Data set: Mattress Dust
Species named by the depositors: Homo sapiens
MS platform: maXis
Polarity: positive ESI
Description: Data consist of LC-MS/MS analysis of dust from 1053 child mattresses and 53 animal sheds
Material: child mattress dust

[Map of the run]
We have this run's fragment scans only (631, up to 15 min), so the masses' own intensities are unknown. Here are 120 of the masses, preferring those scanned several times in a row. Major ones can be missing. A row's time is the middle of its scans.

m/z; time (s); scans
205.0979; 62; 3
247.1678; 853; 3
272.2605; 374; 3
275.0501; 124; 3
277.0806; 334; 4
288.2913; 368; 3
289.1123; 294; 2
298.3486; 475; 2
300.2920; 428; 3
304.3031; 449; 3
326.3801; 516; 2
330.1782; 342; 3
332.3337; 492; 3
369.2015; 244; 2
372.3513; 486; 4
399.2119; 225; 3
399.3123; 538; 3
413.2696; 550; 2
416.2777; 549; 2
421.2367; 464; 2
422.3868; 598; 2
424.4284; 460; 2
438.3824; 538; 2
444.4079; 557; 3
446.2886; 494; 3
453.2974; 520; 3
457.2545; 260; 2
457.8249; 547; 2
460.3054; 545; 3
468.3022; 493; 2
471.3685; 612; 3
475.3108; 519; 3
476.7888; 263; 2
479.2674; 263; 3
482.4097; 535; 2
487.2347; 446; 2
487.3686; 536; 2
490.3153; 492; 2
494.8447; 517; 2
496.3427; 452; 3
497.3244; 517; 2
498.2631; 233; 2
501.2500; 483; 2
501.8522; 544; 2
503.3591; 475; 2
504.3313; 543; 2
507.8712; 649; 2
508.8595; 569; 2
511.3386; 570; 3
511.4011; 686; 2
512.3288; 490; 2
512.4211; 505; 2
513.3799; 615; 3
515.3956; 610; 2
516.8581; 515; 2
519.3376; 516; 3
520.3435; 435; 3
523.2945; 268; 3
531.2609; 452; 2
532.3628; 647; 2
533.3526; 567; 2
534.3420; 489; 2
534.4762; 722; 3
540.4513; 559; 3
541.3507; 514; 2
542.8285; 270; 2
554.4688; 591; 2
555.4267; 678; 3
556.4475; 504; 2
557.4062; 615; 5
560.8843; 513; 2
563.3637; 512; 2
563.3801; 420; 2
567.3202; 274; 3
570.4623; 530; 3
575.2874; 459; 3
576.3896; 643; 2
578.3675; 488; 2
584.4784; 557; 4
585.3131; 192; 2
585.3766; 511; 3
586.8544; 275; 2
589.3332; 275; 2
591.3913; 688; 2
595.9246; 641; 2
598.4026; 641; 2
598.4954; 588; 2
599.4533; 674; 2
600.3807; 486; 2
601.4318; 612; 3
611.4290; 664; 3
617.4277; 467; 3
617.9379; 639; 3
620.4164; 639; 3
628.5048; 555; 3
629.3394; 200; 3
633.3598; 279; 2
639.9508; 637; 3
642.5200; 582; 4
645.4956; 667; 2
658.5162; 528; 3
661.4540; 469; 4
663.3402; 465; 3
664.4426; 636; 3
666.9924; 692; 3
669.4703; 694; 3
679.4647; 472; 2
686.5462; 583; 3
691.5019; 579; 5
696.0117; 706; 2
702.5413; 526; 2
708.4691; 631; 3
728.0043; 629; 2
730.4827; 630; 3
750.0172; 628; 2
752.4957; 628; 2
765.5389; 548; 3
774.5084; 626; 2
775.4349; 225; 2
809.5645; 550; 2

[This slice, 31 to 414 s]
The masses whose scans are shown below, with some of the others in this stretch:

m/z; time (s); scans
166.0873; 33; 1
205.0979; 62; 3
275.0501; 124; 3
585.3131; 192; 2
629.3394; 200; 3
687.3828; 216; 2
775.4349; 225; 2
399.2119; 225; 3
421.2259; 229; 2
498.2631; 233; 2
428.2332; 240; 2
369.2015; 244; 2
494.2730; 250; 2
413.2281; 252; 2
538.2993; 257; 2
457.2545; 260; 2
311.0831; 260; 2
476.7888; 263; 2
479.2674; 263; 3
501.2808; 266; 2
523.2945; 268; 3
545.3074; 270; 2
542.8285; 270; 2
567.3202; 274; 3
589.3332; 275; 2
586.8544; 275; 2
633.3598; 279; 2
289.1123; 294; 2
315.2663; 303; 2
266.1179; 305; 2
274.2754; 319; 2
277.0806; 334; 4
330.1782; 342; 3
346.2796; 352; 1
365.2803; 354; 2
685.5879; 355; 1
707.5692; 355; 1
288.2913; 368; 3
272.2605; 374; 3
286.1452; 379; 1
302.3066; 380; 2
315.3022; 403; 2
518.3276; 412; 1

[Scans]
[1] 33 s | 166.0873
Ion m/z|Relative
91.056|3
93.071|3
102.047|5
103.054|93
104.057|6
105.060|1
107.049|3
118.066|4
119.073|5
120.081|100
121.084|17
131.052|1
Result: C9H11NO2, seen as [M+H]+. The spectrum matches Phenylalanine, NC(Cc1ccccc1)C(=O)O (MSI level 2). Class: Carboxylic acids and derivatives.
Peaks:
  91.056 C7H7+ benzyl/tropylium
  93.071 C7H9+
  103.054 C8H7+
  107.049 C7H7O+
  118.066 C8H8N+
  120.081 C8H10N+ phenylalanine immonium

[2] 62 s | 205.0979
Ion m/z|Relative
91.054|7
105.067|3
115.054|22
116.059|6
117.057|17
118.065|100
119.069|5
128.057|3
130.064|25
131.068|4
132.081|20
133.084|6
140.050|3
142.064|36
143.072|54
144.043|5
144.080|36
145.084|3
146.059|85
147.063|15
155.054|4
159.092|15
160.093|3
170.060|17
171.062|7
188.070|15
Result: [M+H]+, C11H12N2O2, NC(Cc1c[nH]c2ccccc12)C(=O)O, Tryptophan [level 2]. Class: Indoles and derivatives.
Peaks:
  91.054 C7H7+
  115.054 C9H7+
  118.065 C8H8N+
  130.064 C9H8N+ indolylmethyl (quinolinium)
  132.081 C9H10N+
  142.064 C10H8N+
  144.080 C10H10N+
  146.059 C9H8NO+
  159.092 C10H11N2+ tryptophan immonium
  170.060 C11H8NO+
  188.070 C11H10NO2+

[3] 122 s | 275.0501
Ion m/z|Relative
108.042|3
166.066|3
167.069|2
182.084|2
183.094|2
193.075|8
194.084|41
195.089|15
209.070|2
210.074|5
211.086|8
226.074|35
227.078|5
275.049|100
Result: Level 2: Ensulizole | C13H10N2O3S | [M+H]+ | O=S(=O)(O)c1ccc2[nH]c(-c3ccccc3)nc2c1. Belongs to Organoheterocyclic compounds / Benzimidazoles.
Peaks:
  193.075 C13H9N2+
  211.086 C13H11N2O+
  275.049 C13H11N2O3S+ precursor

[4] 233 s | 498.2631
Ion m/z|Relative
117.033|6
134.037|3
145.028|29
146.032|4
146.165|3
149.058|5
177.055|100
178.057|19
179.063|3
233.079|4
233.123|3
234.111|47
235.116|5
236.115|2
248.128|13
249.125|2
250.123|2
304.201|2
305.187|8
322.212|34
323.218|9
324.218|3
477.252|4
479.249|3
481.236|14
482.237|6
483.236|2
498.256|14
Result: Composition C27H36N3O6+; not identified further. Class: Cinnamic acids and derivatives.
Peaks:
  117.033 C8H5O+
  145.028 C9H5O2+
  177.055 C10H9O3+
  234.111 C13H16NO3+
  248.128 C14H18NO3+
  322.212 C17H28N3O3+
  481.236 C27H33N2O6+
  498.256 C27H36N3O6+ precursor

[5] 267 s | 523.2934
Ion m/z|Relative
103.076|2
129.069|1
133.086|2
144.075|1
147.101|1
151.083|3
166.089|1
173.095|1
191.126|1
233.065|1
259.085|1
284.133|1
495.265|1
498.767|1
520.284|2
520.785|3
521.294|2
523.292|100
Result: Losses from the precursor: C2H4 to 495.265. Fragments with one fitting formula: 144.075 C5H10N3O2+. No formula scored well. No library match.

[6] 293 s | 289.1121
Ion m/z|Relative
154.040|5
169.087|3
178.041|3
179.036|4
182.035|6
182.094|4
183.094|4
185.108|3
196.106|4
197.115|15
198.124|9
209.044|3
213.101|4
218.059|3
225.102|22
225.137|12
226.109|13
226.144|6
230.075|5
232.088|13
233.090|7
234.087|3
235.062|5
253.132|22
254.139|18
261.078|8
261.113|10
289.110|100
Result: [M+H]+ of C16H17ClN2O. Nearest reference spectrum Tetrazepam, C1CC=C(C2=NCC(=O)N(C)c3ccc(Cl)cc32)CC1; the fit is partial, so an isomer is as likely. (Organoheterocyclic compounds > Benzodiazepines).
Peaks:
  178.041 C10H9ClN+
  179.036 C9H8ClN2+
  182.035 C9H9ClNO+
  213.101 C13H13N2O+
  225.137 C15H17N2+
  230.075 C14H13ClN+
  232.088 C14H15ClN+
  235.062 C12H12ClN2O+
  253.132 C16H17N2O+
  261.078 C14H14ClN2O+
  261.113 C15H18ClN2+
  289.110 C16H18ClN2O+ precursor

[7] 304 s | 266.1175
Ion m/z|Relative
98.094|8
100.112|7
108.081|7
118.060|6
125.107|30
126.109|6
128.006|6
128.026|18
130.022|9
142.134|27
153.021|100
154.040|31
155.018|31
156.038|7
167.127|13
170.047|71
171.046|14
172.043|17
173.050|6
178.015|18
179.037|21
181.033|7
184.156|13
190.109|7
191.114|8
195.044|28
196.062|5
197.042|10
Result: Ion C12H17ClN5+, likely [M+H]+ of C12H16ClN5; structure open.
Peaks:
  100.112 C6H14N+
  108.081 C7H10N+
  125.107 C7H13N2+
  153.021 C7H6ClN2+
  154.040 C8H9ClN+
  167.127 C8H15N4+
  170.047 C7H9ClN3+
  178.015 C8H5ClN3+
  179.037 C9H8ClN2+
  195.044 C8H8ClN4+
  196.062 C9H11ClN3+

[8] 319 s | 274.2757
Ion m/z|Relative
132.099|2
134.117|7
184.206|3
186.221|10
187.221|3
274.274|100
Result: Ion C16H36NO2+, likely [M]+ of C16H36NO2; structure open.
Ranked candidates for C16H36NO2 [M]+:
  decyl-[2-(2-hydroxyethoxy)ethyl]-dimethylazanium, CCCCCCCCCC[N+](C)(C)CCOCCO, p=0.19
  decyl-(2-hydroxy-3-methoxypropyl)-dimethylazanium, CCCCCCCCCC[N+](C)(C)CC(O)COC, p=0.14
  CCCCCCCCCC[N+](C)(C)CCC(O)CO (in silico), p=0.04
  not listed, p=0.63
Peaks:
  134.117 C6H16NO2+
  184.206 C12H26N+
  186.221 C12H28N+
  274.274 C16H36NO2+ precursor

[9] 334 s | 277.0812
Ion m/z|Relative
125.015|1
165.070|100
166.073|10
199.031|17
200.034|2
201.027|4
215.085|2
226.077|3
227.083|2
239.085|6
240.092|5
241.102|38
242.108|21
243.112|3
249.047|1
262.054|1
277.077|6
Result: Tentatively (2-Chlorophenyl)diphenylmethanol, OC(c1ccccc1)(c1ccccc1)c1ccccc1Cl (C19H15ClO, [M+H-H2O]+). Class: Triphenyl compounds.
Ranked candidates for C19H15ClO [M+H-H2O]+:
  (2-Chlorophenyl)diphenylmethanol, OC(c1ccccc1)(c1ccccc1)c1ccccc1Cl, p=0.68
  (4-chlorophenyl)-diphenylmethanol, OC(c1ccccc1)(c1ccccc1)c1ccc(Cl)cc1, p=0.03
  not listed, p=0.29
Peaks:
  165.070 C13H9+
  199.031 C13H8Cl+
  241.102 C19H13+
  277.077 C19H14Cl+ precursor

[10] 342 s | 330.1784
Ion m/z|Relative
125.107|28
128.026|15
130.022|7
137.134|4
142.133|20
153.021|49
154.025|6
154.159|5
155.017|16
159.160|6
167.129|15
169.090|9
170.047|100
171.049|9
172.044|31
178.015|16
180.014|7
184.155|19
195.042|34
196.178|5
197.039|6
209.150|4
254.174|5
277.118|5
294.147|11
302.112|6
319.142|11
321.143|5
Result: Fragments with one fitting formula: 159.160 C7H19N4+, 154.159 C10H20N+. No formula scored well. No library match.

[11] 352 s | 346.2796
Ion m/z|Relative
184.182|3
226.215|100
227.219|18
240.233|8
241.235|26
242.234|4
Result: Tentative composition C18H37N2O4+. What was isolated is the M+1 isotope of that ion.

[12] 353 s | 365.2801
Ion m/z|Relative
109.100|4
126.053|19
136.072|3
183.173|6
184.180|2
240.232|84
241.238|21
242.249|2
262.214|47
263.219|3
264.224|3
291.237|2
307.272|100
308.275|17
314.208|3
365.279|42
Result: [M+Na]+ of C19H38N2O3: Lauramidopropyl betaine, CCCCCCCCCCCC(=O)NCCC[N+](C)(C)CC(=O)[O-], or an isomer much like it. Class: Carboxylic acids and derivatives.
Peaks:
  126.053 C4H9NNaO2+
  183.173 C12H23O+
  240.232 C15H30NO+
  365.279 C19H38N2NaO3+ precursor

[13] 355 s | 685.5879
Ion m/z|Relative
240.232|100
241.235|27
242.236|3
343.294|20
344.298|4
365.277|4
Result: Comes out with scan 12, and the two masses fit one molecule, C19H38N2O3, as [M+Na]+ there and [2M+H]+ here. So this ion is probably C38H77N4O6+.
Peaks:
  240.232 C15H30NO+
  343.294 C19H39N2O3+

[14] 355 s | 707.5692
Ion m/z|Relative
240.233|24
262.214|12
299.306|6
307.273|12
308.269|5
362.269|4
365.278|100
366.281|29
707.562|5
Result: Elutes with scan 12, and the two masses fit one molecule, C19H38N2O3, as [M+Na]+ there and [2M+Na]+ here. So this ion is probably C38H76N4NaO6+.
Peaks:
  240.233 C15H30NO+
  299.306 C18H39N2O+
  707.562 C38H76N4NaO6+ precursor

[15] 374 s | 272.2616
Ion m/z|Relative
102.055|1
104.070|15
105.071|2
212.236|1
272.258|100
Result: Composition C16H34NO2+; not identified further.
Peaks:
  102.055 C4H8NO2+
  104.070 C4H10NO2+
  272.258 C16H34NO2+ precursor

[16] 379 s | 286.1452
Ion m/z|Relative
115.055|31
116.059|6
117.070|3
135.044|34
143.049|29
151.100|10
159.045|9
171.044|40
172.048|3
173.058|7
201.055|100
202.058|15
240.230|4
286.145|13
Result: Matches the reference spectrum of Piperine. Formula C17H19NO3, ion [M+H]+, structure O=C(C=CC=Cc1ccc2c(c1)OCO2)N1CCCCC1. (Alkaloids and derivatives).
Peaks:
  115.055 C9H7+
  117.070 C9H9+
  135.044 C8H7O2+
  143.049 C10H7O+
  159.045 C10H7O2+
  171.044 C11H7O2+
  173.058 C11H9O2+
  201.055 C12H9O3+
  286.145 C17H20NO3+ precursor

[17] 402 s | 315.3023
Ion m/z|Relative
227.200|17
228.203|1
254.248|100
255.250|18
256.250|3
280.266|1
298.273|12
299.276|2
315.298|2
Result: Ion C18H39N2O2+, likely [M+H]+ of C18H38N2O2; structure open.
Peaks:
  227.200 C14H27O2+
  254.248 C16H32NO+
  298.273 C18H36NO2+
  315.298 C18H39N2O2+ precursor

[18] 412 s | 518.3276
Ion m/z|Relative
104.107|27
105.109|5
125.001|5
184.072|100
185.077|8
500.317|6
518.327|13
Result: Ion C26H49NO7P+, likely [M+H]+ of C26H48NO7P; structure open. Class: Glycerophospholipids.
Peaks:
  104.107 C5H14NO+
  125.001 C2H6O4P+
  184.072 C5H15NO4P+
  500.317 C26H47NO6P+
  518.327 C26H49NO7P+ precursor

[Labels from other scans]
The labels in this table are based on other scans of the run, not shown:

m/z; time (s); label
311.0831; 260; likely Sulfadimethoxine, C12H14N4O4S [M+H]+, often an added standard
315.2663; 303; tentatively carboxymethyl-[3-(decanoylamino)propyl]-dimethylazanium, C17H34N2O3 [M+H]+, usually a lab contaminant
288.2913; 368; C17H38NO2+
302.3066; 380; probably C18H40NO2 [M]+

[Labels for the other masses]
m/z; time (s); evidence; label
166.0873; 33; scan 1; putatively Phenylalanine, C9H11NO2 [M+H]+
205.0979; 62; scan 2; putatively Tryptophan, C11H12N2O2 [M+H]+
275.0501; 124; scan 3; putatively Ensulizole, C13H10N2O3S [M+H]+, usually a lab contaminant
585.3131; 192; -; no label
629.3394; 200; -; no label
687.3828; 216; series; likely an ethoxylated polymer, in a series 44.026 Da apart in neutral mass
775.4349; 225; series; likely an ethoxylated polymer, in a series 44.026 Da apart in neutral mass
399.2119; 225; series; likely an ethoxylated polymer, in a series 44.026 Da apart in neutral mass
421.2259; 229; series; likely an ethoxylated polymer, in a series 44.026 Da apart in neutral mass
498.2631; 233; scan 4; C27H36N3O6+
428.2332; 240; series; likely an ethoxylated polymer, in a series 44.026 Da apart in neutral mass
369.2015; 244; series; likely an ethoxylated polymer, in a series 44.026 Da apart in neutral mass
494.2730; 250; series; likely an ethoxylated polymer, in a series 44.026 Da apart in neutral mass
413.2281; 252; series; likely an ethoxylated polymer, in a series 44.026 Da apart in neutral mass
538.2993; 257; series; likely an ethoxylated polymer, in a series 44.026 Da apart in neutral mass
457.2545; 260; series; likely an ethoxylated polymer, in a series 44.026 Da apart in neutral mass
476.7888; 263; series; likely an ethoxylated polymer, in a series 44.026 Da apart in neutral mass
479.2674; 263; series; likely an ethoxylated polymer, in a series 44.026 Da apart in neutral mass
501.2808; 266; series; likely an ethoxylated polymer, in a series 44.026 Da apart in neutral mass
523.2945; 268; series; likely an ethoxylated polymer, in a series 44.026 Da apart in neutral mass
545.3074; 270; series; likely an ethoxylated polymer, in a series 44.026 Da apart in neutral mass
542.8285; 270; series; likely an ethoxylated polymer, in a series 44.026 Da apart in neutral mass
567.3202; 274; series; likely an ethoxylated polymer, in a series 44.026 Da apart in neutral mass
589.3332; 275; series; likely an ethoxylated polymer, in a series 44.026 Da apart in neutral mass
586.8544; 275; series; likely an ethoxylated polymer, in a series 44.026 Da apart in neutral mass
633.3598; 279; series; likely an ethoxylated polymer, in a series 44.026 Da apart in neutral mass
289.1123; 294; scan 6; tentatively Tetrazepam or an isomer, C16H17ClN2O [M+H]+
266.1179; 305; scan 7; probably C12H16ClN5 [M+H]+
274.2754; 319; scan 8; probably C16H36NO2 [M]+
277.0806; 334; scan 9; tentatively (2-Chlorophenyl)diphenylmethanol, C19H15ClO [M+H-H2O]+
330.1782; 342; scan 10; no label
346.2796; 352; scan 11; perhaps an isotope peak of C18H37N2O4+
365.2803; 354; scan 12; Lauramidopropyl betaine or an isomer, C19H38N2O3 [M+Na]+, usually a lab contaminant
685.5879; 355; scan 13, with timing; probably [2M+H]+ of the molecule that gives 365.2803 (Lauramidopropyl betaine or an isomer), usually a lab contaminant
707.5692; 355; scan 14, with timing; probably [2M+Na]+ of the molecule that gives 365.2803 (Lauramidopropyl betaine or an isomer), usually a lab contaminant
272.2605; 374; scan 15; C16H34NO2+
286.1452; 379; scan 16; putatively Piperine, C17H19NO3 [M+H]+
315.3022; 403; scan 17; probably C18H38N2O2 [M+H]+
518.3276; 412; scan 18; probably C26H48NO7P [M+H]+

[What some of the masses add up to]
- At 354 s, 3 masses probably come from one molecule, Lauramidopropyl betaine or an isomer (C19H38N2O3), usually a lab contaminant: 365.2803 [M+Na]+, 685.5879 [2M+H]+ and 707.5692 [2M+Na]+.